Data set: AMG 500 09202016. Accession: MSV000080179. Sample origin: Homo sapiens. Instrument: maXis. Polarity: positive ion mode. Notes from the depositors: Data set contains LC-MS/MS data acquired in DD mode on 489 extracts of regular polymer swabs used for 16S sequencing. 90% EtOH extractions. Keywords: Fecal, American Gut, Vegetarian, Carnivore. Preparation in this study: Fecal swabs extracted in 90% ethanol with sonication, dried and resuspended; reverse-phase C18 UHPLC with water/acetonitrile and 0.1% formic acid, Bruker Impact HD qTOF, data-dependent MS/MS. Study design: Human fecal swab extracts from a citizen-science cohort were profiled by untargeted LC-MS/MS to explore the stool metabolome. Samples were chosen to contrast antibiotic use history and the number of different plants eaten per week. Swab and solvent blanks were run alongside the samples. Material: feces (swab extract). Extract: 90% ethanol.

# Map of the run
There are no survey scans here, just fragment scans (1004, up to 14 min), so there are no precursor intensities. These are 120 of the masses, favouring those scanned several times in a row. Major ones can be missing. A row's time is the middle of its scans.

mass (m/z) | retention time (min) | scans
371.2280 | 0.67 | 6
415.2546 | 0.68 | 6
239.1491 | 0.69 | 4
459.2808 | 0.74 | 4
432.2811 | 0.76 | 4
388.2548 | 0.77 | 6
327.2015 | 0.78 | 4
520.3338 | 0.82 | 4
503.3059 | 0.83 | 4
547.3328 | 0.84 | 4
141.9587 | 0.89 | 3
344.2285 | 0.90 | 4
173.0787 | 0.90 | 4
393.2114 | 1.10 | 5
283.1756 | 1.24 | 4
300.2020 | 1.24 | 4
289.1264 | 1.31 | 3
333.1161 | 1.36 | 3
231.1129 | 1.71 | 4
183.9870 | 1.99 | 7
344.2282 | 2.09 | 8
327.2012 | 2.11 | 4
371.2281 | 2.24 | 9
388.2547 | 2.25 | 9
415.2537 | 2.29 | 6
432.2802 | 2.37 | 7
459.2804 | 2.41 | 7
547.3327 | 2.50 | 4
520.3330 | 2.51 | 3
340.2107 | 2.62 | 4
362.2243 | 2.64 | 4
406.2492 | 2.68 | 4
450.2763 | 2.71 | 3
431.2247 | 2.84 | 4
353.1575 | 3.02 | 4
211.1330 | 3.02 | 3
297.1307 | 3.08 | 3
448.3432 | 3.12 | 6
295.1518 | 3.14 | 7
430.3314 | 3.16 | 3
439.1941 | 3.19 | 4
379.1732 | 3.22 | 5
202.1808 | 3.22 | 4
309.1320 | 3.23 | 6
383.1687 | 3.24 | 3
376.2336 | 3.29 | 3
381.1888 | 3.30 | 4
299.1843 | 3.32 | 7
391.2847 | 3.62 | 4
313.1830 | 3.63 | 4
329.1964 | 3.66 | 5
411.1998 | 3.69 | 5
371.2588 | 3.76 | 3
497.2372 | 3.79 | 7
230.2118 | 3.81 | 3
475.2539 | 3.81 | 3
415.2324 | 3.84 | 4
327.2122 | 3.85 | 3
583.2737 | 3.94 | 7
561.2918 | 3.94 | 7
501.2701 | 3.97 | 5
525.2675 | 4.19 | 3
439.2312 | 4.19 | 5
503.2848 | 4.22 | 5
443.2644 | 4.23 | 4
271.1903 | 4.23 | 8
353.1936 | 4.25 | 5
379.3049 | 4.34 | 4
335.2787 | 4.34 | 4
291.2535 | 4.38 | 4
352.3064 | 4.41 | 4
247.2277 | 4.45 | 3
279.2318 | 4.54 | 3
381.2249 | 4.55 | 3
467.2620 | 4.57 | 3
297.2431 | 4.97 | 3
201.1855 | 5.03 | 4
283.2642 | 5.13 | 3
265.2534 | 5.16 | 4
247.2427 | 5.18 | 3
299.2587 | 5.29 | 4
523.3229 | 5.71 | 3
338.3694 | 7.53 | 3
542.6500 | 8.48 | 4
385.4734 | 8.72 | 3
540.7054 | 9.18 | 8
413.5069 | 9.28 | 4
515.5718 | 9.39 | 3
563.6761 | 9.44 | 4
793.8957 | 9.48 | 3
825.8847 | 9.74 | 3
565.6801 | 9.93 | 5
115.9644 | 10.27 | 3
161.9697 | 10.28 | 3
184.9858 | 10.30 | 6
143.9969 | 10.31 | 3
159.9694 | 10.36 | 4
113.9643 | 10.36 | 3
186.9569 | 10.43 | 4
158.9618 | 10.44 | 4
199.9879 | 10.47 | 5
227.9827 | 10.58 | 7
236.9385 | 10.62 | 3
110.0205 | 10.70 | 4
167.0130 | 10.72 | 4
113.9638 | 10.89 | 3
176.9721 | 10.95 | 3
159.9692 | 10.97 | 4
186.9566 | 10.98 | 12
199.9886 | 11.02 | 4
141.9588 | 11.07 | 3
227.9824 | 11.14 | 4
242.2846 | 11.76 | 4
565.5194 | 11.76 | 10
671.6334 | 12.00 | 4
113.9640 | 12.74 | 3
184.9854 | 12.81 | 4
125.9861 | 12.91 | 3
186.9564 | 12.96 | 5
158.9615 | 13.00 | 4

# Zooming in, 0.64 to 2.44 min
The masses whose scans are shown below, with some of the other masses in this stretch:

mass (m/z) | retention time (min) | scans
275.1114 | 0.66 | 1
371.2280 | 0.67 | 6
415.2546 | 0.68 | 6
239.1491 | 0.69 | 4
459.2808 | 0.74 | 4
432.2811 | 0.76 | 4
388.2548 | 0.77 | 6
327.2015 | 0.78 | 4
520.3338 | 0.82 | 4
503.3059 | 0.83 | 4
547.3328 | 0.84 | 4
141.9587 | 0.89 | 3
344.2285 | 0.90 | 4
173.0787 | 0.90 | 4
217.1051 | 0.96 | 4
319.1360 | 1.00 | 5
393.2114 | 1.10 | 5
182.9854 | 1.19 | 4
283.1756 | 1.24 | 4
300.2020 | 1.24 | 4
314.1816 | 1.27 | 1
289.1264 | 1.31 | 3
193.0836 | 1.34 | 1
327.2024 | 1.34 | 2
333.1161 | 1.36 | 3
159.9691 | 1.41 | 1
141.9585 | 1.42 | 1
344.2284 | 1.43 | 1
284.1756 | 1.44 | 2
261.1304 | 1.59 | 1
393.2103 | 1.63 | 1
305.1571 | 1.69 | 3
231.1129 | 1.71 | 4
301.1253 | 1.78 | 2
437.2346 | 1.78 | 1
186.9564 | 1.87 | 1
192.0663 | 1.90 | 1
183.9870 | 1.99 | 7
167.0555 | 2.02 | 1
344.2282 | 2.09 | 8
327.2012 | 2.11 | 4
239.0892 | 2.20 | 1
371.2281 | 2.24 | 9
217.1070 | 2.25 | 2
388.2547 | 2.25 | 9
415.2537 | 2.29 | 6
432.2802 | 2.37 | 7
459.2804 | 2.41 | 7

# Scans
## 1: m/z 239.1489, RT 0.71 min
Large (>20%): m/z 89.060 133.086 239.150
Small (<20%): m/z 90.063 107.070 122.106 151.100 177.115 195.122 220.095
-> Likely formula C10H22O6 ([M+H]+, ion C10H23O6+). This scan alone may not settle the call.
Assigned peaks: 89.060 C4H9O2+; 107.070 C4H11O3+; 133.086 C6H13O3+; 195.122 C8H19O5+; 239.150 C10H23O6+ (precursor)
Structure candidates for C10H22O6 [M+H]+, most likely first: pentaethylene glycol, OCCOCCOCCOCCOCCO, p=0.42; not listed, p=0.58

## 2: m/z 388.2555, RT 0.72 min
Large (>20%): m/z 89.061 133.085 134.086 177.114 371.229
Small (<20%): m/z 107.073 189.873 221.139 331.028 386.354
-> Composition C16H38NO9+; not identified further.
Assigned peaks: 89.061 C4H9O2+; 133.085 C6H13O3+; 177.114 C11H15NO+•; 371.229 C16H35O9+

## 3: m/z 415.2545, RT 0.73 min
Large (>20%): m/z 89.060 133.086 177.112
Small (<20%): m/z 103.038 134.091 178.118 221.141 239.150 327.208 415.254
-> Level 3: C18H38O10 | [M+H]+ | Nonaethylene glycol or isomer | OCCOCCOCCOCCOCCOCCOCCOCCOCCO.
Assigned peaks: 89.060 C4H9O2+; 133.086 C6H13O3+; 177.112 C8H17O4+; 239.150 C10H23O6+; 415.254 C18H39O10+ (precursor)

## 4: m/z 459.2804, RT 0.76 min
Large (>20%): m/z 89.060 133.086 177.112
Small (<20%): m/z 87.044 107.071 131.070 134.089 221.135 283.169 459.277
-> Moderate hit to decaethylene glycol, OCCOCCOCCOCCOCCOCCOCCOCCOCCOCCO; C20H42O11 as [M+H]+. The formula is firmer than the structure.
Assigned peaks: 87.044 C4H7O2+; 89.060 C4H9O2+; 107.071 C4H11O3+; 131.070 C6H11O3+; 133.086 C6H13O3+; 177.112 C8H17O4+; 459.277 C20H43O11+ (precursor)

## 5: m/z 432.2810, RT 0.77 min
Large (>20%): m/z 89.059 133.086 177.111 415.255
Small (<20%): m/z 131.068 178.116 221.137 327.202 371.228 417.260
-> Comes out with scan 3, and together they fit one molecule, C18H38O10, as [M+H]+ there and [M+NH4]+ here. [M+NH4]+ of C18H38O10, probably Nonaethylene glycol, OCCOCCOCCOCCOCCOCCOCCOCCOCCO. Class: Organooxygen compounds.
Assigned peaks: 89.059 C4H9O2+ from *CCOCCO; 133.086 C6H13O3+ from *CCOCCOCCO; 177.111 C8H17O4+ from *CCOCCOCCOCCO; 221.137 C10H21O5+ from *CCOCCOCCOCCOCCO; 327.202 C14H31O8+ from *OCCOCCOCCOCCOCCOCCOCCO; 371.228 C16H35O9+ from *OCCOCCOCCOCCOCCOCCOCCOCCO; 415.255 C18H39O10+
Structure candidates for C18H38O10 [M+NH4]+, most likely first: Nonaethylene glycol, OCCOCCOCCOCCOCCOCCOCCOCCOCCO, p=0.84; not listed, p=0.16

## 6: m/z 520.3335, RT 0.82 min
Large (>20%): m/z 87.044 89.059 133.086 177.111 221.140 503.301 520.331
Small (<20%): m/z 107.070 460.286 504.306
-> Composition C22H50NO12+; not identified further.
Assigned peaks: 87.044 C4H7O2+; 89.059 C4H9O2+; 107.070 C4H11O3+; 133.086 C6H13O3+; 177.111 C8H17O4+; 221.140 C13H19NO2+•; 520.331 C22H50NO12+ (precursor)

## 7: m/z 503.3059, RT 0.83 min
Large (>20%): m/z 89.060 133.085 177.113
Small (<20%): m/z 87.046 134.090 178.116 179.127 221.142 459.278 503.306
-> Neutral formula C22H46O12 ([M+H]+); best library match undecaethylene glycol, SMILES C(COCCOCCOCCOCCOCCOCCO)OCCOCCOCCOCCO.
Assigned peaks: 89.060 C4H9O2+ from *CCOCCO; 133.085 C6H13O3+ from *CCOCCOCCO; 177.113 C8H17O4+ from *CCOCCOCCOCCO; 503.306 C22H47O12+ (precursor)

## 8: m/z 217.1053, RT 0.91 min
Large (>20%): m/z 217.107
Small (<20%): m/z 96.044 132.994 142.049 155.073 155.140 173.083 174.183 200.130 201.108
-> Tentative composition C9H14N4NaO+. This scan alone may not settle the call.

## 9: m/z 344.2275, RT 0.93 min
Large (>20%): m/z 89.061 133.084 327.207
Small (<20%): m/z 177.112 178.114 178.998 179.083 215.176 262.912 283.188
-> Tentative composition C14H34NO8+. This scan alone may not settle the call. Much of the strong signal is not assigned to this ion.

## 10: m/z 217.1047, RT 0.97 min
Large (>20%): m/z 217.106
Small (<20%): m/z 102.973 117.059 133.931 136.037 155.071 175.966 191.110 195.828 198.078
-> Tentative composition C9H14N4NaO+. This scan alone may not settle the call.

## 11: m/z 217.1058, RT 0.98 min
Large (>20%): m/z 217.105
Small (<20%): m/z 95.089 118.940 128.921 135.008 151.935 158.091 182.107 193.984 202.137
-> Tentative composition C9H14N4NaO+. This scan alone may not settle the call.

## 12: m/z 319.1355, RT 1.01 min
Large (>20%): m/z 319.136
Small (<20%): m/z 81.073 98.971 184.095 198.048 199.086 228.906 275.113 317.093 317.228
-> Tentative composition C12H24NaO8+. The call may need more than this one scan.

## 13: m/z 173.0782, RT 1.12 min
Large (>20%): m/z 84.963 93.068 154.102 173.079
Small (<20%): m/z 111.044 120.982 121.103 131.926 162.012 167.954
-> Composition C6H14NaO4+; not identified further. Another ion of the same compound would help confirm this. Much of the strong signal is not assigned to this ion.

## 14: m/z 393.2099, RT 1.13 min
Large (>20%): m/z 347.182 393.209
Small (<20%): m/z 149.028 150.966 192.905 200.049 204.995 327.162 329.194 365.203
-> Tentative composition C16H34NaO9+. Another ion of the same compound would help confirm this.

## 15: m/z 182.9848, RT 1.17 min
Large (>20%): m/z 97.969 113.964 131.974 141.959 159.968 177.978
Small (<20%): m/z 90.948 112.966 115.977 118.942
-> Reads as inorganic or metal-containing ion.

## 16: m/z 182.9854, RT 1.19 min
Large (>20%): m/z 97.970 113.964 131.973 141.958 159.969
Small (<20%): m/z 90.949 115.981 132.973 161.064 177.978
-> Reads as inorganic or metal-containing ion.

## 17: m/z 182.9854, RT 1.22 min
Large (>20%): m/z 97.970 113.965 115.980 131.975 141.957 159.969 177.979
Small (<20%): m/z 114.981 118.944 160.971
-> Reads as inorganic or metal-containing ion.

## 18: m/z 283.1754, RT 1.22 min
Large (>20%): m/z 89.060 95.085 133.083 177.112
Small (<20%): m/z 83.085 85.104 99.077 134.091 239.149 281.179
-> Tentatively Hexaethylene glycol, OCCOCCOCCOCCOCCOCCO (C12H26O7, [M+H]+).
Assigned peaks: 83.085 C6H11+; 89.060 C4H9O2+; 95.085 C7H11+; 177.112 C8H17O4+; 239.149 C10H23O6+
Structure candidates for C12H26O7 [M+H]+, most likely first: Hexaethylene glycol, OCCOCCOCCOCCOCCOCCO, p=0.58; not listed, p=0.42

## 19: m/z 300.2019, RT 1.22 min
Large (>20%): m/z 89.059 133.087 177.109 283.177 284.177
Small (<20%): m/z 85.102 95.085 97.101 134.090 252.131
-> Appears at about the same time as scan 18, and the two masses fit one molecule, C12H26O7, as [M+H]+ there and [M+NH4]+ here. That would make the ion C12H30NO7+.

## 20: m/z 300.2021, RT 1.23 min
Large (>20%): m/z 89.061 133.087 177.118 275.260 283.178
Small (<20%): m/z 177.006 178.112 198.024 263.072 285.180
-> Comes out with scan 18, and the two masses fit one molecule, C12H26O7, as [M+H]+ there and [M+NH4]+ here. That would make the ion C12H30NO7+.

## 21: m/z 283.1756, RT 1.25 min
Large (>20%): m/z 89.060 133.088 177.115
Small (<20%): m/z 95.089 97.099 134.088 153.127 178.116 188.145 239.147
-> Composition C12H27O7+; not identified further. This scan alone may not settle the call.

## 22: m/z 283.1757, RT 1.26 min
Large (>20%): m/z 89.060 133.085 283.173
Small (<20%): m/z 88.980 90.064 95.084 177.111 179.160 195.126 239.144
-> Tentatively Hexaethylene glycol, OCCOCCOCCOCCOCCOCCO (C12H26O7, [M+H]+). Class: Organooxygen compounds.
Assigned peaks: 89.060 C4H9O2+; 133.085 C6H13O3+; 283.173 C12H27O7+ (precursor)
Structure candidates for C12H26O7 [M+H]+, most likely first: Hexaethylene glycol, OCCOCCOCCOCCOCCOCCO, p=0.58; not listed, p=0.42

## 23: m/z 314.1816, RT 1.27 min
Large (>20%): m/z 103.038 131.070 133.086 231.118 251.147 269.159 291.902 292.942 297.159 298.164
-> Losses from the precursor: CH3NO to 269.159. Fragments with one fitting formula: 103.038 C4H7O3+.

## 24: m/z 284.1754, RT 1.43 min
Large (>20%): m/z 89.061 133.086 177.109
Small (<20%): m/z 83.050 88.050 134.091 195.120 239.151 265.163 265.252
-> Fragments with one fitting formula: 89.061 C4H9O2+, 83.050 C5H7O+.

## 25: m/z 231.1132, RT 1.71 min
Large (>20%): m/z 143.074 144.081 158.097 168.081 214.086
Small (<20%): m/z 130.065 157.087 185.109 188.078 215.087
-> Tentative: Tetrahydroharman-3-carboxylic acid (C13H14N2O2, [M+H]+), CC1NC(C(=O)O)Cc2c1[nH]c1ccccc21, or a close isomer.
Assigned peaks: 130.065 C9H8N+; 143.074 C10H9N+•; 144.081 C10H10N+; 157.087 C11H11N+•; 158.097 C11H12N+; 168.081 C12H10N+; 214.086 C13H12NO2+

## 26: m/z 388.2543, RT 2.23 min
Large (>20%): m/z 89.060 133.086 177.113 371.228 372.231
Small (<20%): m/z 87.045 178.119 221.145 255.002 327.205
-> Composition C16H38NO9+; not identified further.
Assigned peaks: 87.045 C4H7O2+; 89.060 C4H9O2+; 133.086 C6H13O3+; 177.113 C11H15NO+•; 371.228 C16H35O9+

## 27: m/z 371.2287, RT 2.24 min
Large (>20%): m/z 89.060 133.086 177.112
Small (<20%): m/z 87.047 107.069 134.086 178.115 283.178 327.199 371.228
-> Composition C16H35O9+; not identified further.
Assigned peaks: 89.060 C4H9O2+; 107.069 C4H11O3+; 133.086 C6H13O3+; 177.112 C8H17O4+; 327.199 C14H31O8+; 371.228 C16H35O9+ (precursor)

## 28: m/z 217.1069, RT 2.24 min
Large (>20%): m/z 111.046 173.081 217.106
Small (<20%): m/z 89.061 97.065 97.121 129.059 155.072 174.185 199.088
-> Tentative composition C10H17O5+. The call may need more than this one scan.

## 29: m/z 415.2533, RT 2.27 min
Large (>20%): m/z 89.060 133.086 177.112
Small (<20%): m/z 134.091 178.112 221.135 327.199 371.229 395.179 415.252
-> Level 3: C18H38O10 | [M+H]+ | Nonaethylene glycol or isomer | OCCOCCOCCOCCOCCOCCOCCOCCOCCO.
Assigned peaks: 89.060 C4H9O2+; 133.086 C6H13O3+; 177.112 C8H17O4+; 327.199 C14H31O8+; 371.229 C16H35O9+; 415.252 C18H39O10+ (precursor)

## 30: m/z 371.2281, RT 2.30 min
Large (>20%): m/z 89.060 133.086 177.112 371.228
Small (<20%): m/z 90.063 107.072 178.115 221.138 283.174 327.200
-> Best structure, with high confidence: Octaethylene glycol, OCCOCCOCCOCCOCCOCCOCCOCCO (C16H34O9, [M+H]+).
Assigned peaks: 89.060 C4H9O2+ from *CCOCCO; 133.086 C6H13O3+ from *CCOCCOCCO; 177.112 C8H17O4+ from *CCOCCOCCOCCO; 221.138 C10H21O5+ from *CCOCCOCCOCCOCCO; 327.200 C14H31O8+; 371.228 C16H35O9+ (precursor)
Structure candidates for C16H34O9 [M+H]+, most likely first: Octaethylene glycol, OCCOCCOCCOCCOCCOCCOCCOCCO, p=0.92; not listed, p=0.08

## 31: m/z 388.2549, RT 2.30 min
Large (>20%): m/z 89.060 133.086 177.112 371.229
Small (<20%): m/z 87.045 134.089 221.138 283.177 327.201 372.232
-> Appears at about the same time as scan 30, and the two masses fit one molecule, C16H34O9, as [M+H]+ there and [M+NH4]+ here. Best structure, with high confidence: Octaethylene glycol, OCCOCCOCCOCCOCCOCCOCCOCCO (C16H34O9, [M+NH4]+).
Assigned peaks: 89.060 C4H9O2+ from *CCOCCO; 133.086 C6H13O3+ from *CCOCCOCCO; 177.112 C8H17O4+ from *CCOCCOCCOCCO; 283.177 C15H25NO4+•; 327.201 C14H31O8+ from *OCCOCCOCCOCCOCCOCCOCCO; 371.229 C16H35O9+
Structure candidates for C16H34O9 [M+NH4]+, most likely first: Octaethylene glycol, OCCOCCOCCOCCOCCOCCOCCOCCO, p=0.91; not listed, p=0.09

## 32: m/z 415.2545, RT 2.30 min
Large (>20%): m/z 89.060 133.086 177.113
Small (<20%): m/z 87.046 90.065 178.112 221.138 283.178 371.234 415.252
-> Level 2: Nonaethylene glycol | C18H38O10 | [M+H]+ | OCCOCCOCCOCCOCCOCCOCCOCCOCCO.
Assigned peaks: 89.060 C4H9O2+ from *CCOCCO; 133.086 C6H13O3+ from *CCOCCOCCO; 177.113 C8H17O4+ from *CCOCCOCCOCCO; 221.138 C10H21O5+ from *CCOCCOCCOCCOCCO; 415.252 C18H39O10+ (precursor)

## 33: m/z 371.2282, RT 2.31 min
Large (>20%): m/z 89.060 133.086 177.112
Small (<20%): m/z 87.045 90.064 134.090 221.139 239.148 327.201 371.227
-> Composition C16H35O9+; not identified further.
Assigned peaks: 89.060 C4H9O2+; 133.086 C6H13O3+; 177.112 C8H17O4+; 221.139 C10H21O5+; 327.201 C14H31O8+; 371.227 C16H35O9+ (precursor)

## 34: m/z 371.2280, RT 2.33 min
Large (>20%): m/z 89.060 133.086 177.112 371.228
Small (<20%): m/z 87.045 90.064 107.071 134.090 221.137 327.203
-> Composition C16H35O9+; not identified further.
Assigned peaks: 89.060 C4H9O2+; 133.086 C6H13O3+; 177.112 C8H17O4+; 221.137 C10H21O5+; 327.203 C14H31O8+; 371.228 C16H35O9+ (precursor)

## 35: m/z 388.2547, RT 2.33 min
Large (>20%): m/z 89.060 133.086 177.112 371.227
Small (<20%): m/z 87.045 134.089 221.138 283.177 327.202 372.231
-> Comes out with scan 30, and together they fit one molecule, C16H34O9, as [M+H]+ there and [M+NH4]+ here. Best structure, with high confidence: Octaethylene glycol, OCCOCCOCCOCCOCCOCCOCCOCCO (C16H34O9, [M+NH4]+). Class: Organooxygen compounds.
Assigned peaks: 87.045 C4H7O2+; 89.060 C4H9O2+ from *CCOCCO; 133.086 C6H13O3+ from *CCOCCOCCO; 177.112 C8H17O4+ from *CCOCCOCCOCCO; 327.202 C14H31O8+ from *OCCOCCOCCOCCOCCOCCOCCO; 371.227 C16H35O9+
Structure candidates for C16H34O9 [M+NH4]+, most likely first: Octaethylene glycol, OCCOCCOCCOCCOCCOCCOCCOCCO, p=0.91; not listed, p=0.09

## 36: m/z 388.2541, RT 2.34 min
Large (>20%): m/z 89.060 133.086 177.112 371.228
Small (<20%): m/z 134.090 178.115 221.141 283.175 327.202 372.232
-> Appears at about the same time as scan 30, and together they fit one molecule, C16H34O9, as [M+H]+ there and [M+NH4]+ here. Best structure, with high confidence: Octaethylene glycol, OCCOCCOCCOCCOCCOCCOCCOCCO (C16H34O9, [M+NH4]+).
Assigned peaks: 89.060 C4H9O2+ from *CCOCCO; 133.086 C6H13O3+ from *CCOCCOCCO; 177.112 C8H17O4+ from *CCOCCOCCOCCO; 283.175 C12H27O7+ from *OCCOCCOCCOCCOCCOCCO; 327.202 C14H31O8+ from *OCCOCCOCCOCCOCCOCCOCCO; 371.228 C16H35O9+
Structure candidates for C16H34O9 [M+NH4]+, most likely first: Octaethylene glycol, OCCOCCOCCOCCOCCOCCOCCOCCO, p=0.91; not listed, p=0.09

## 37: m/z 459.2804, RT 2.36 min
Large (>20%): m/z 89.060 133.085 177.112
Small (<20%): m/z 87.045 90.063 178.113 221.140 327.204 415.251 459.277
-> Tentative: decaethylene glycol (C20H42O11, [M+H]+), OCCOCCOCCOCCOCCOCCOCCOCCOCCOCCO, or a close isomer.
Assigned peaks: 89.060 C4H9O2+; 133.085 C6H13O3+; 177.112 C8H17O4+; 415.251 C18H39O10+; 459.277 C20H43O11+ (precursor)

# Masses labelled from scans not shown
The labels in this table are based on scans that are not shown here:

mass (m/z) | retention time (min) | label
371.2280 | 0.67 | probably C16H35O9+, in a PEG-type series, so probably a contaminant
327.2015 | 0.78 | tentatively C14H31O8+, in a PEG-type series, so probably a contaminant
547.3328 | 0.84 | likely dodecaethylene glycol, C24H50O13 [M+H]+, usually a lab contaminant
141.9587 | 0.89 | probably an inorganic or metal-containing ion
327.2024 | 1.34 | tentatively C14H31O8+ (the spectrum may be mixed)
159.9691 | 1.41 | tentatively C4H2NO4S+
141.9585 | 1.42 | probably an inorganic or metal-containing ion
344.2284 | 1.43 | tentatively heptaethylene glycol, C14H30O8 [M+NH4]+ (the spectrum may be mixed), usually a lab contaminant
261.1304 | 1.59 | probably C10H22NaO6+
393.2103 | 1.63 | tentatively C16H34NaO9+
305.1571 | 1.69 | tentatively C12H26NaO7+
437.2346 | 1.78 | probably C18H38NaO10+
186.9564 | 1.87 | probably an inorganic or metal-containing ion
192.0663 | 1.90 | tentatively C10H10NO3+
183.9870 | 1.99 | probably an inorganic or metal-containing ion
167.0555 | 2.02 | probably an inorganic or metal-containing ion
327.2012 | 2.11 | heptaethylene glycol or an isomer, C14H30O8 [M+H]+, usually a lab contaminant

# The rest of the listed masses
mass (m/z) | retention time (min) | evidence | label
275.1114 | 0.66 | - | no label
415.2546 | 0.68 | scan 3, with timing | probably [M+H]+ of the molecule that gives 432.2811 (likely Nonaethylene glycol), usually a lab contaminant
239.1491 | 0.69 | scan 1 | probably C10H22O6 [M+H]+
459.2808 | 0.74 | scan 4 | tentatively decaethylene glycol or an isomer, C20H42O11 [M+H]+, usually a lab contaminant
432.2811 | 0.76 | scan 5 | likely Nonaethylene glycol, C18H38O10 [M+NH4]+, usually a lab contaminant
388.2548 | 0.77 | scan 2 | C16H38NO9+
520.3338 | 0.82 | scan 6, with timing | probably [M+NH4]+ of the molecule that gives 503.3059 (putatively undecaethylene glycol), usually a lab contaminant
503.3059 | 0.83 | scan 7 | putatively undecaethylene glycol, C22H46O12 [M+H]+, usually a lab contaminant
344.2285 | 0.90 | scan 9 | tentatively C14H34NO8+ (the spectrum may be mixed)
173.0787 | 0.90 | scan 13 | probably C6H14NaO4+ (the spectrum may be mixed)
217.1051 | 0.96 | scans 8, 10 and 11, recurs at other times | tentatively C9H14N4NaO+ (perhaps background, or a peak's tail)
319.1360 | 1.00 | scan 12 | tentatively C12H24NaO8+
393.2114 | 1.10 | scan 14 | tentatively C16H34NaO9+
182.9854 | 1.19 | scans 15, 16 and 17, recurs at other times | probably an inorganic or metal-containing ion (perhaps background, or a peak's tail)
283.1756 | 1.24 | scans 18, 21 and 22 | tentatively Hexaethylene glycol, C12H26O7 [M+H]+, usually a lab contaminant
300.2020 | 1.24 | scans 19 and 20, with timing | probably [M+NH4]+ of the molecule that gives 283.1756 (tentatively Hexaethylene glycol), usually a lab contaminant
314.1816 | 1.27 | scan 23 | no label
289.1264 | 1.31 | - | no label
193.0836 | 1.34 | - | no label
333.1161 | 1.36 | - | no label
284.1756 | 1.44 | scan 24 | no label
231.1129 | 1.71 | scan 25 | tentatively Tetrahydroharman-3-carboxylic acid or an isomer, C13H14N2O2 [M+H]+
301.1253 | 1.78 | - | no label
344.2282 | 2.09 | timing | probably [M+NH4]+ of the molecule that gives 327.2012 (heptaethylene glycol or an isomer), usually a lab contaminant
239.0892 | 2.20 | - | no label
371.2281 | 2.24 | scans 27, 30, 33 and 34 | Octaethylene glycol, C16H34O9 [M+H]+, usually a lab contaminant
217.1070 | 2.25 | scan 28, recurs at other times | tentatively C10H17O5+ (perhaps background, or a peak's tail)
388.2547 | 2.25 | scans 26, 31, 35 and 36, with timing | probably [M+NH4]+ of the molecule that gives 371.2281 (Octaethylene glycol), usually a lab contaminant
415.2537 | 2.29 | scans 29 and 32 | putatively Nonaethylene glycol, C18H38O10 [M+H]+, usually a lab contaminant
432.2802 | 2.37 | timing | probably [M+NH4]+ of the molecule that gives 415.2537 (putatively Nonaethylene glycol), usually a lab contaminant
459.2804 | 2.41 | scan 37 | tentatively decaethylene glycol or an isomer, C20H42O11 [M+H]+, usually a lab contaminant

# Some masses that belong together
- At 0.76 min, 2 masses probably come from one molecule, likely Nonaethylene glycol (C18H38O10), usually a lab contaminant: 432.2811 [M+NH4]+ and 415.2546 [M+H]+.
- At 0.83 min, 2 masses probably come from one molecule, putatively undecaethylene glycol (C22H46O12), usually a lab contaminant: 503.3059 [M+H]+ and 520.3338 [M+NH4]+.
- At 1.24 min, 2 masses probably come from one molecule, tentatively Hexaethylene glycol (C12H26O7), usually a lab contaminant: 283.1756 [M+H]+ and 300.2020 [M+NH4]+.
- At 2.11 min, 2 masses probably come from one molecule, heptaethylene glycol or an isomer (C14H30O8), usually a lab contaminant: 327.2012 [M+H]+ and 344.2282 [M+NH4]+.
- At 2.24 min, 2 masses probably come from one molecule, Octaethylene glycol (C16H34O9), usually a lab contaminant: 371.2281 [M+H]+ and 388.2547 [M+NH4]+.
- At 2.29 min, 2 masses probably come from one molecule, putatively Nonaethylene glycol (C18H38O10), usually a lab contaminant: 415.2537 [M+H]+ and 432.2802 [M+NH4]+.